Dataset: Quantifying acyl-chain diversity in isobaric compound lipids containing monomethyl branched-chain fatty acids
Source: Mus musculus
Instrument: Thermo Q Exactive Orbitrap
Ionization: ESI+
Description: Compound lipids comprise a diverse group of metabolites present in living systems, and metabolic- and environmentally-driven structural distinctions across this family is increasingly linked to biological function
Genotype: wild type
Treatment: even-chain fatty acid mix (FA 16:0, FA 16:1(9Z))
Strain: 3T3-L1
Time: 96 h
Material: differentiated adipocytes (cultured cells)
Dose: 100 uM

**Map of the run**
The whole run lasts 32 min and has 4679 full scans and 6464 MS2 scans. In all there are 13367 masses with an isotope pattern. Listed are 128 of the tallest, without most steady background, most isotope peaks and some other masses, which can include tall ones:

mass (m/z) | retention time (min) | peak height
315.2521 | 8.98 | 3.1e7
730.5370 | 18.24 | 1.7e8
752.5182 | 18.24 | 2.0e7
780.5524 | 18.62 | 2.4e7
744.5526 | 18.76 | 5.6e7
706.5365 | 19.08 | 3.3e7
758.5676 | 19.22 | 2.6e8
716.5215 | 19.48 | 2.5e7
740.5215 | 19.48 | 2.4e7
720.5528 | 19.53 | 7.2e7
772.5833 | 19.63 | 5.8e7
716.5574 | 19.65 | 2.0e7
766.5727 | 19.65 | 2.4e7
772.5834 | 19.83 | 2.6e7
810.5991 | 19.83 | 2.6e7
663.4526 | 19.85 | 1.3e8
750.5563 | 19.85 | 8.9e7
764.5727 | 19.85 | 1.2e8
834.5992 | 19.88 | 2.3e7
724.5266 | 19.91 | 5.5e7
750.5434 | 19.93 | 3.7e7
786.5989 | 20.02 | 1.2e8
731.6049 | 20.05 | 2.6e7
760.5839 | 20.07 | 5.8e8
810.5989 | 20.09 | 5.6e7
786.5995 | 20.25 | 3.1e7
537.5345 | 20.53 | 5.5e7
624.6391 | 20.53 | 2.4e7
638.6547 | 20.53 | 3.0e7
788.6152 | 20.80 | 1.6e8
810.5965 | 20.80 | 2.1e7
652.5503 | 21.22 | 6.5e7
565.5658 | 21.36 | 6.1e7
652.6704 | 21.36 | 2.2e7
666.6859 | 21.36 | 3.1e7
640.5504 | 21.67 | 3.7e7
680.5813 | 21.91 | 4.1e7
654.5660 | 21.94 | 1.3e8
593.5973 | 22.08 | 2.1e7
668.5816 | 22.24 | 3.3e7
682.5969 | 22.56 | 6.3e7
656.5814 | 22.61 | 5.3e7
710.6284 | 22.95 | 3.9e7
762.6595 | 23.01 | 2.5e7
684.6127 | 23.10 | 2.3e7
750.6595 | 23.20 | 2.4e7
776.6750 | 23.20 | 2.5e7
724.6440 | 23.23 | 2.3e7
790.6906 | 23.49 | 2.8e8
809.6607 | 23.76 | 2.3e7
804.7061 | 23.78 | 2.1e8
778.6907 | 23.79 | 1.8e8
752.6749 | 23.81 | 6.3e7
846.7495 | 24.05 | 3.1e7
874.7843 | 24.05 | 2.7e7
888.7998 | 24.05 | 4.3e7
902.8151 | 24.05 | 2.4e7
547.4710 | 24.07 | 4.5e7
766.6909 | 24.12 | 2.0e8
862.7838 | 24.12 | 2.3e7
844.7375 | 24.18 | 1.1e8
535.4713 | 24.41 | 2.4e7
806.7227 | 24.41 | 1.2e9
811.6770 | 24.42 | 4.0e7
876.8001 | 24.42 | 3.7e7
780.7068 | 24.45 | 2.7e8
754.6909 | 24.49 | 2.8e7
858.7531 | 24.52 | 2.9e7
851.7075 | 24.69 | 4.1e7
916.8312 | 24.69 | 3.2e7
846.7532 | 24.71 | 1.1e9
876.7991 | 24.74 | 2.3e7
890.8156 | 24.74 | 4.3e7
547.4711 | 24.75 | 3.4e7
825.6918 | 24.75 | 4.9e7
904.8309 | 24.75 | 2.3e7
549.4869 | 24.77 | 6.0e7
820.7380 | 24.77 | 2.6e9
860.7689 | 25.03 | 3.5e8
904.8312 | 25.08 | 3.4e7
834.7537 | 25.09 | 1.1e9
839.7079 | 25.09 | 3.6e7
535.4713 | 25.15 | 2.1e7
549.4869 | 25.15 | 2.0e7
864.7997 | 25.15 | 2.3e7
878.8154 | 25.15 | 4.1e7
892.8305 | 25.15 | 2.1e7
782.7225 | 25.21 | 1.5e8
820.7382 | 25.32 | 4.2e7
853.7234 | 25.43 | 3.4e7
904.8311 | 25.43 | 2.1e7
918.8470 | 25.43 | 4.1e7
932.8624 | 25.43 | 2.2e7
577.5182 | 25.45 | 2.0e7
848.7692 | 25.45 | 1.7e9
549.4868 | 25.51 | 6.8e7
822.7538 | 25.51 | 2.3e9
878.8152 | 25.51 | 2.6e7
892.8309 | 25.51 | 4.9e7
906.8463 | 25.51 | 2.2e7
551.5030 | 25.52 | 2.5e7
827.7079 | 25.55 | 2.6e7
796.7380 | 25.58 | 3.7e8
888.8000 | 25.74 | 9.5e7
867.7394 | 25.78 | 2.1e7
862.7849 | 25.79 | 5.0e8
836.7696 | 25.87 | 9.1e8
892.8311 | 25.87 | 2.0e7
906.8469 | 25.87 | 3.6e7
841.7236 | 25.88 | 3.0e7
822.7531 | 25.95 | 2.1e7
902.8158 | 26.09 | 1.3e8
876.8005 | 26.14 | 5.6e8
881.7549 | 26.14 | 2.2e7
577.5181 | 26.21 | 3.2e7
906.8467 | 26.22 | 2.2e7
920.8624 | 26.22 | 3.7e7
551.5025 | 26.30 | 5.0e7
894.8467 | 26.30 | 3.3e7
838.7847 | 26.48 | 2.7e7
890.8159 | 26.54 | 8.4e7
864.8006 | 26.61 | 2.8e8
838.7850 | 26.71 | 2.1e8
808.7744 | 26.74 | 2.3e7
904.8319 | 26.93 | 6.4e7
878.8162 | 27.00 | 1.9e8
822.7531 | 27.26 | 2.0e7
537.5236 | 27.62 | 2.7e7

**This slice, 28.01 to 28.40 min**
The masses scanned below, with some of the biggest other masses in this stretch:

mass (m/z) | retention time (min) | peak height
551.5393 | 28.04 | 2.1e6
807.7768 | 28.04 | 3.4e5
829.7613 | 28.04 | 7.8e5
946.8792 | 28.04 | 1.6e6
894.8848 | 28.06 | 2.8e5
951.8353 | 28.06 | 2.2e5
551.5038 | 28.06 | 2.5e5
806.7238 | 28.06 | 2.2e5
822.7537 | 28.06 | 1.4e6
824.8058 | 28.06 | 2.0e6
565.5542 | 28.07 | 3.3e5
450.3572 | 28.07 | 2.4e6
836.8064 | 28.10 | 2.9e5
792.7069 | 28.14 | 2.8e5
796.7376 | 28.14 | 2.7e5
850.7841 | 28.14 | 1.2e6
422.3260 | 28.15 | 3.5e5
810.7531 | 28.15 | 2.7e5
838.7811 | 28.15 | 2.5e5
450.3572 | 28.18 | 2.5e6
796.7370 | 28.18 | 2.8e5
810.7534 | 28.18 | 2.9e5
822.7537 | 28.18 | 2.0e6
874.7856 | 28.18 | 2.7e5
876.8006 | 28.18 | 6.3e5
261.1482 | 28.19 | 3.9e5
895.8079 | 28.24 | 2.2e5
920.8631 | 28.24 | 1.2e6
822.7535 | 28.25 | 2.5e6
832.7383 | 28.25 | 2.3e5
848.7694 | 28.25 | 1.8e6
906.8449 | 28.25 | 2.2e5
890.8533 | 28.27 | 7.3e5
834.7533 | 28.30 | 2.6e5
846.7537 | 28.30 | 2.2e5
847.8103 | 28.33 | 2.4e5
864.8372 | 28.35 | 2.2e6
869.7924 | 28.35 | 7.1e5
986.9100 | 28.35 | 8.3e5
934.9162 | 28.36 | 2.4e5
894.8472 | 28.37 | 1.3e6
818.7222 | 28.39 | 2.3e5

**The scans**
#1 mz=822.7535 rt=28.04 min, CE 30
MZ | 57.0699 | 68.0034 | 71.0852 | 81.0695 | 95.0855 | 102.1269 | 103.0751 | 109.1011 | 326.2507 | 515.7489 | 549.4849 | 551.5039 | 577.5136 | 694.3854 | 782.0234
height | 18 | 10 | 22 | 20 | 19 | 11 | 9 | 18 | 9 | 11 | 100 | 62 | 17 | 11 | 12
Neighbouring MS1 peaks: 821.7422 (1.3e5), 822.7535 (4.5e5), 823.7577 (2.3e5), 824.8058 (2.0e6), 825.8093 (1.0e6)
Composition C51H100NO6+; not identified further. Class: Glycerolipids.
Peaks:
549.4849: C35H65O4+
109.1011: C8H13+
103.0751: C5H11O2+
95.0855: C7H11+
81.0695: C6H9+
71.0852: C5H11+
57.0699: C4H9+

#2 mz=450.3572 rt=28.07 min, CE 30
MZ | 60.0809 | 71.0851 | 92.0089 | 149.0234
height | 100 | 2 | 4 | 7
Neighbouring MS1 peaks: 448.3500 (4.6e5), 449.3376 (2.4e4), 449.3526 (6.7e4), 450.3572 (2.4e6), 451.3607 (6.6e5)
Tentative composition C27H48NO4+.
Peaks:
149.0234: C8H5O3+
60.0809: C3H10N+

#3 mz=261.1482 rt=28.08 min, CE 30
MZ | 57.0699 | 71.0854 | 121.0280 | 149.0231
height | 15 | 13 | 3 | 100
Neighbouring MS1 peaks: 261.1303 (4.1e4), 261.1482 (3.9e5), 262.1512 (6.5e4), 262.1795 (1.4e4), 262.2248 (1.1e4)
Composition C16H21O3+; not identified further. Class: Benzene and substituted derivatives.
Peaks:
149.0231: C8H5O3+
71.0854: C5H11+
57.0699: C4H9+

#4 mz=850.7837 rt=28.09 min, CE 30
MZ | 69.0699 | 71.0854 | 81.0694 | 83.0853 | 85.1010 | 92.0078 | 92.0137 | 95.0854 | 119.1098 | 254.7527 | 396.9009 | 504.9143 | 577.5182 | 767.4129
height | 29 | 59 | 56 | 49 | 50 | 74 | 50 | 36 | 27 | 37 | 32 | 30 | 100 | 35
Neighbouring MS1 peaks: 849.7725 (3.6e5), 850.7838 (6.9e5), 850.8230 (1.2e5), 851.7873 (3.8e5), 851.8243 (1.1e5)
Composition C53H104NO6+; not identified further. Class: Glycerolipids.
Peaks:
577.5182: C37H69O4+
95.0854: C7H11+
85.1010: C6H13+
83.0853: C6H11+
81.0694: C6H9+
71.0854: C5H11+
69.0699: C5H9+

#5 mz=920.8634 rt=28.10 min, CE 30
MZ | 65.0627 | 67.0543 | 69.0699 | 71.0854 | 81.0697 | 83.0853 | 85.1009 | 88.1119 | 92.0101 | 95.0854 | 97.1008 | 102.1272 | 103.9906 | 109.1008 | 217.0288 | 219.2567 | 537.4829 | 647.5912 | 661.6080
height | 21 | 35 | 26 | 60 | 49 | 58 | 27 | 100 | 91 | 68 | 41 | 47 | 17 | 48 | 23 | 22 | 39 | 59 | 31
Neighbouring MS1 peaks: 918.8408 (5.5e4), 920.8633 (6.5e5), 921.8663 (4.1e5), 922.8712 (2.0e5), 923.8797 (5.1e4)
Composition C58H114NO6+; not identified further. Class: Glycerolipids.
Peaks:
109.1008: C8H13+
97.1008: C7H13+
95.0854: C7H11+
85.1009: C6H13+
83.0853: C6H11+
81.0697: C6H9+
71.0854: C5H11+
69.0699: C5H9+
67.0543: C5H7+

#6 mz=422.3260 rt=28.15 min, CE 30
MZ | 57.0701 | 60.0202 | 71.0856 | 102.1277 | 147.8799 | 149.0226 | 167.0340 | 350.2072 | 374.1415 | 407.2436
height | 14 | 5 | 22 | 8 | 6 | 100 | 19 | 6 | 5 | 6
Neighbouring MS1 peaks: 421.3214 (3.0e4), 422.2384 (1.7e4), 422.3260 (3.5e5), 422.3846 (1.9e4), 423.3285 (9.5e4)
C25H44NO4+; most likely C25H40O4 as [M+NH4]+. No structure assigned. Class: Benzene and substituted derivatives.
Peaks:
167.0340: C8H7O4+
149.0226: C8H5O3+
71.0856: C5H11+
57.0701: C4H9+

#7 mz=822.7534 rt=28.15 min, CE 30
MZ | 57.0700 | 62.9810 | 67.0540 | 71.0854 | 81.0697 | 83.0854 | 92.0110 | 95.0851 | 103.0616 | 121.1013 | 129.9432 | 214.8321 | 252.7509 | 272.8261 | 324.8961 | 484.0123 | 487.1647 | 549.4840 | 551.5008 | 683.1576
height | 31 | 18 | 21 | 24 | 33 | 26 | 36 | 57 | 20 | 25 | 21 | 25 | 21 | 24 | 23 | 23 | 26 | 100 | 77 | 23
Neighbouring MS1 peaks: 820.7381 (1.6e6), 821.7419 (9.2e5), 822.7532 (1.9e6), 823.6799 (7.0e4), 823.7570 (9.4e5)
Lipid: TG 48:1 (C51H96O6, [M+NH4]+).
Peaks:
551.5008: C35H67O4+
121.1013: C9H13+
95.0851: C7H11+
83.0854: C6H11+
81.0697: C6H9+
71.0854: C5H11+
67.0540: C5H7+
57.0700: C4H9+

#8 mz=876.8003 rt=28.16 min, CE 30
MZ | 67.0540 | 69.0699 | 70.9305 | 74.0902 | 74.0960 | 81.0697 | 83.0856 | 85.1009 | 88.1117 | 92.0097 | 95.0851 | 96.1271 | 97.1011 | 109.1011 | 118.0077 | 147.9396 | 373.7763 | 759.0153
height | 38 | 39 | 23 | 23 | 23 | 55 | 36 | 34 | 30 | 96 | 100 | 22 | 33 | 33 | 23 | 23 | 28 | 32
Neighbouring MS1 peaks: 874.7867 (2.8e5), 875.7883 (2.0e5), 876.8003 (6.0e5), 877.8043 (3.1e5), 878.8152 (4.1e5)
Composition C55H106NO6+; not identified further.
Peaks:
109.1011: C8H13+
97.1011: C7H13+
95.0851: C7H11+
85.1009: C6H13+
83.0856: C6H11+
81.0697: C6H9+
69.0699: C5H9+
67.0540: C5H7+

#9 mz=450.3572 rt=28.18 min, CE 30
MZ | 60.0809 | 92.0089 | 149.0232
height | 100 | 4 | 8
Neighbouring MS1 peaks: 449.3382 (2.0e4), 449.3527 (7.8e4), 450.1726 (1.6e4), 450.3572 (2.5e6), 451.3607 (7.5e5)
Composition C27H48NO4+; not identified further.
Peaks:
149.0232: C8H5O3+
60.0809: C3H10N+

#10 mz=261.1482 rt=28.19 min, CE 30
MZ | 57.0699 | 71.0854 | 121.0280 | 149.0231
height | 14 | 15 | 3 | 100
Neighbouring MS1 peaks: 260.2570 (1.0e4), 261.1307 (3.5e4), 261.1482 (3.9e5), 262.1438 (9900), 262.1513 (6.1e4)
Composition C16H21O3+; not identified further. Class: Benzene and substituted derivatives.
Peaks:
149.0231: C8H5O3+
71.0854: C5H11+
57.0699: C4H9+

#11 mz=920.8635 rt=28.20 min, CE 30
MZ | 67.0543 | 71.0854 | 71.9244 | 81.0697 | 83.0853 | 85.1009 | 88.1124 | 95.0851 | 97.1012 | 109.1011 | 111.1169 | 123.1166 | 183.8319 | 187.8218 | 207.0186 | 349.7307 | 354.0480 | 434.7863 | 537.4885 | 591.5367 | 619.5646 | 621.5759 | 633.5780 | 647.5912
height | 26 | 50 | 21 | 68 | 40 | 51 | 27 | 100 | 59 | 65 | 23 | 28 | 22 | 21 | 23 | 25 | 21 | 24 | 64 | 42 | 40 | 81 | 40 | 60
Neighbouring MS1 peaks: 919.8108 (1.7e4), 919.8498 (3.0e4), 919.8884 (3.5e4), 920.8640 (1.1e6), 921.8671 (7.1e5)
Composition C58H114NO6+; not identified further.
Peaks:
633.5780: C41H77O4+
619.5646: C40H75O4+
123.1166: C9H15+
111.1169: C8H15+
109.1011: C8H13+
97.1012: C7H13+
95.0851: C7H11+
85.1009: C6H13+
83.0853: C6H11+
81.0697: C6H9+
71.0854: C5H11+
67.0543: C5H7+

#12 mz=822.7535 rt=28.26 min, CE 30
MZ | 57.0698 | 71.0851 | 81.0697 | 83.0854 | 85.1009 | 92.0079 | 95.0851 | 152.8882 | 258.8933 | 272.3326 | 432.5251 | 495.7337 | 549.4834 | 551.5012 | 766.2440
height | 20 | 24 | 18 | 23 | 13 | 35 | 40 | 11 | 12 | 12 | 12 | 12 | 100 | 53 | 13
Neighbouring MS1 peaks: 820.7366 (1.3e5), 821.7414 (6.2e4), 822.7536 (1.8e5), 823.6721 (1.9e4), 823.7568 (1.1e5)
Lipid: TG 48:1 (C51H96O6, [M+NH4]+). Sum composition; the individual chains are not resolved.
Peaks:
551.5012: C35H67O4+
95.0851: C7H11+
85.1009: C6H13+
83.0854: C6H11+
81.0697: C6H9+
71.0851: C5H11+
57.0698: C4H9+

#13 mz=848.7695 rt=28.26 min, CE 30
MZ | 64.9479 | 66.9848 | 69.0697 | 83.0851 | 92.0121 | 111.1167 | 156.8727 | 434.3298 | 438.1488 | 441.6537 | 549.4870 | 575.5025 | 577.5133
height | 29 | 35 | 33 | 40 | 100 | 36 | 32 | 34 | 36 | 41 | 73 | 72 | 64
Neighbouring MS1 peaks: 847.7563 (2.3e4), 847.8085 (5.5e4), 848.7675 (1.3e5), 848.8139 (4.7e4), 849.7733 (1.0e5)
Composition C53H102NO6+; not identified further. Class: Glycerolipids.
Peaks:
575.5025: C37H67O4+
549.4870: C35H65O4+
111.1167: C8H15+
83.0851: C6H11+
69.0697: C5H9+

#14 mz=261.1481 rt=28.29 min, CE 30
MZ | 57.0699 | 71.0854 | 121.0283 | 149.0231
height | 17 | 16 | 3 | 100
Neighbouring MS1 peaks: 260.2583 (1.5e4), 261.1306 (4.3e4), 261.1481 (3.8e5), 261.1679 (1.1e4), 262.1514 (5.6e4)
Composition C16H21O3+; not identified further. Class: Benzene and substituted derivatives.
Peaks:
149.0231: C8H5O3+
71.0854: C5H11+
57.0699: C4H9+

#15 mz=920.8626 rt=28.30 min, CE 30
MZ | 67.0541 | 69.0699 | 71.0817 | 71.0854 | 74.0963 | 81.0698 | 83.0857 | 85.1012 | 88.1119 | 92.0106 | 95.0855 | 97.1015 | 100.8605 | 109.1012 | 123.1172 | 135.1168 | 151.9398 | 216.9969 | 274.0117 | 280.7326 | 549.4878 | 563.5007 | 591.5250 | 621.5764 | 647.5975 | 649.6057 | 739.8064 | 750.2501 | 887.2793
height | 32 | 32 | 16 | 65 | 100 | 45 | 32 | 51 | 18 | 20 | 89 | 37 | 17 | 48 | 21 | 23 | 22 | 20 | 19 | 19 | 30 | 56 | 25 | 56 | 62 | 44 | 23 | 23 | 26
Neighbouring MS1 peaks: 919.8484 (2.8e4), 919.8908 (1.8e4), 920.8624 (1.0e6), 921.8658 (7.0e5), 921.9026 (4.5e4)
Composition C58H114NO6+; not identified further. Class: Glycerolipids.
Peaks:
647.5975: C42H79O4+
563.5007: C36H67O4+
549.4878: C35H65O4+
135.1168: C10H15+
123.1172: C9H15+
109.1012: C8H13+
97.1015: C7H13+
95.0855: C7H11+
85.1012: C6H13+
83.0857: C6H11+
81.0698: C6H9+
71.0854: C5H11+
69.0699: C5H9+
67.0541: C5H7+

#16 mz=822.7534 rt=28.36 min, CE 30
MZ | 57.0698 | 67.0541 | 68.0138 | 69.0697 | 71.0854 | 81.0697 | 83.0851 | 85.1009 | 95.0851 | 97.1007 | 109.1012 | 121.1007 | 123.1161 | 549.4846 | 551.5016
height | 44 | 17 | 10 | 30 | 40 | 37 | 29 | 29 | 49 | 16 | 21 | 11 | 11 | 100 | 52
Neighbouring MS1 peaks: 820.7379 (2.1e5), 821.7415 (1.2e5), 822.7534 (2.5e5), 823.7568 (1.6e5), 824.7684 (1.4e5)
triacylglycerol; TG 48:1; C51H96O6; [M+NH4]+.
Peaks:
551.5016: C35H67O4+
549.4846: C35H65O4+
123.1161: C9H15+
121.1007: C9H13+
109.1012: C8H13+
97.1007: C7H13+
95.0851: C7H11+
85.1009: C6H13+
83.0851: C6H11+
81.0697: C6H9+
71.0854: C5H11+
69.0697: C5H9+
68.0138: C3H2NO+
67.0541: C5H7+
57.0698: C4H9+

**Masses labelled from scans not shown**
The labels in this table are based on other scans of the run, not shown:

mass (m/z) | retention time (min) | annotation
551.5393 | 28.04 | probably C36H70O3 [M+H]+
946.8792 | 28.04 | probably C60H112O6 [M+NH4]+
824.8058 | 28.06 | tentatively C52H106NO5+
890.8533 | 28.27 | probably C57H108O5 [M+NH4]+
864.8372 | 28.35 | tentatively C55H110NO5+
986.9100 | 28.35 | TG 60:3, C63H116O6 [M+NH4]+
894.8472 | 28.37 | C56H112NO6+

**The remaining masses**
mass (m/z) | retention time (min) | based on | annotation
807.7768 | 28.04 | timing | probably [M+H]+ of the molecule that gives 824.8058 (tentatively C52H102O5)
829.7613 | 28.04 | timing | probably [M+Na]+ of the molecule that gives 824.8058 (tentatively C52H102O5)
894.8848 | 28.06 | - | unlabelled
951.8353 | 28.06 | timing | probably [M+Na]+ of the molecule that gives 946.8792 (C60H112O6)
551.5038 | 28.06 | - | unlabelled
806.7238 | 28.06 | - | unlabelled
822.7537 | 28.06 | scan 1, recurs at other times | C51H100NO6+ (perhaps background, or a peak's tail)
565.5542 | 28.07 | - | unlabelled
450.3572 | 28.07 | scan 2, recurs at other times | tentatively C27H48NO4+ (perhaps background, or a peak's tail)
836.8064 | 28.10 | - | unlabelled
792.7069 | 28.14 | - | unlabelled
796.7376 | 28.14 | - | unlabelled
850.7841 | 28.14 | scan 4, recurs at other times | C53H104NO6+ (perhaps background, or a peak's tail)
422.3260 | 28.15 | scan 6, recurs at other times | probably C25H40O4 [M+NH4]+ (perhaps background, or a peak's tail)
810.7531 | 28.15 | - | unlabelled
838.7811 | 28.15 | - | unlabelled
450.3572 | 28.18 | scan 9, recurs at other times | C27H48NO4+ (perhaps background, or a peak's tail)
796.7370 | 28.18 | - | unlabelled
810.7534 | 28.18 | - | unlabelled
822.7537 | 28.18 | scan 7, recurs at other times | TG 48:1, C51H96O6 [M+NH4]+ (perhaps background, or a peak's tail)
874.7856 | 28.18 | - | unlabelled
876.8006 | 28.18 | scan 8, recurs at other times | C55H106NO6+ (perhaps background, or a peak's tail)
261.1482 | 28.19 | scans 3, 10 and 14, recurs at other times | C16H21O3+ (perhaps background, or a peak's tail)
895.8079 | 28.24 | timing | probably [M+Na]+ of the molecule that gives 890.8533 (C57H108O5)
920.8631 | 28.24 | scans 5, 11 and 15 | C58H114NO6+
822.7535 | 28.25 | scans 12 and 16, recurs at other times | TG 48:1, C51H96O6 [M+NH4]+ (perhaps background, or a peak's tail)
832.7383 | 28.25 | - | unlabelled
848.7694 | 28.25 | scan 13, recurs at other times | C53H102NO6+ (perhaps background, or a peak's tail)
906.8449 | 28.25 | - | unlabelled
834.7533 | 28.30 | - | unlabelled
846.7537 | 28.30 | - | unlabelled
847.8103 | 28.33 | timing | probably [M+H]+ of the molecule that gives 864.8372 (tentatively C55H106O5)
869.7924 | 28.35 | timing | probably [M+Na]+ of the molecule that gives 864.8372 (tentatively C55H106O5)
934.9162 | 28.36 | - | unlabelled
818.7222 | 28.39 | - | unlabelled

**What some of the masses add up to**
- At 28.04 min, 2 masses probably come from one molecule, C60H112O6: 946.8792 [M+NH4]+ and 951.8353 [M+Na]+.
- At 28.06 min, 3 masses probably come from one molecule, C52H102O5: 824.8058 [M+NH4]+, 807.7768 [M+H]+ and 829.7613 [M+Na]+.
- At 28.27 min, 2 masses probably come from one molecule, C57H108O5: 890.8533 [M+NH4]+ and 895.8079 [M+Na]+.
- At 28.35 min, 3 masses probably come from one molecule, C55H106O5: 864.8372 [M+NH4]+, 847.8103 [M+H]+ and 869.7924 [M+Na]+.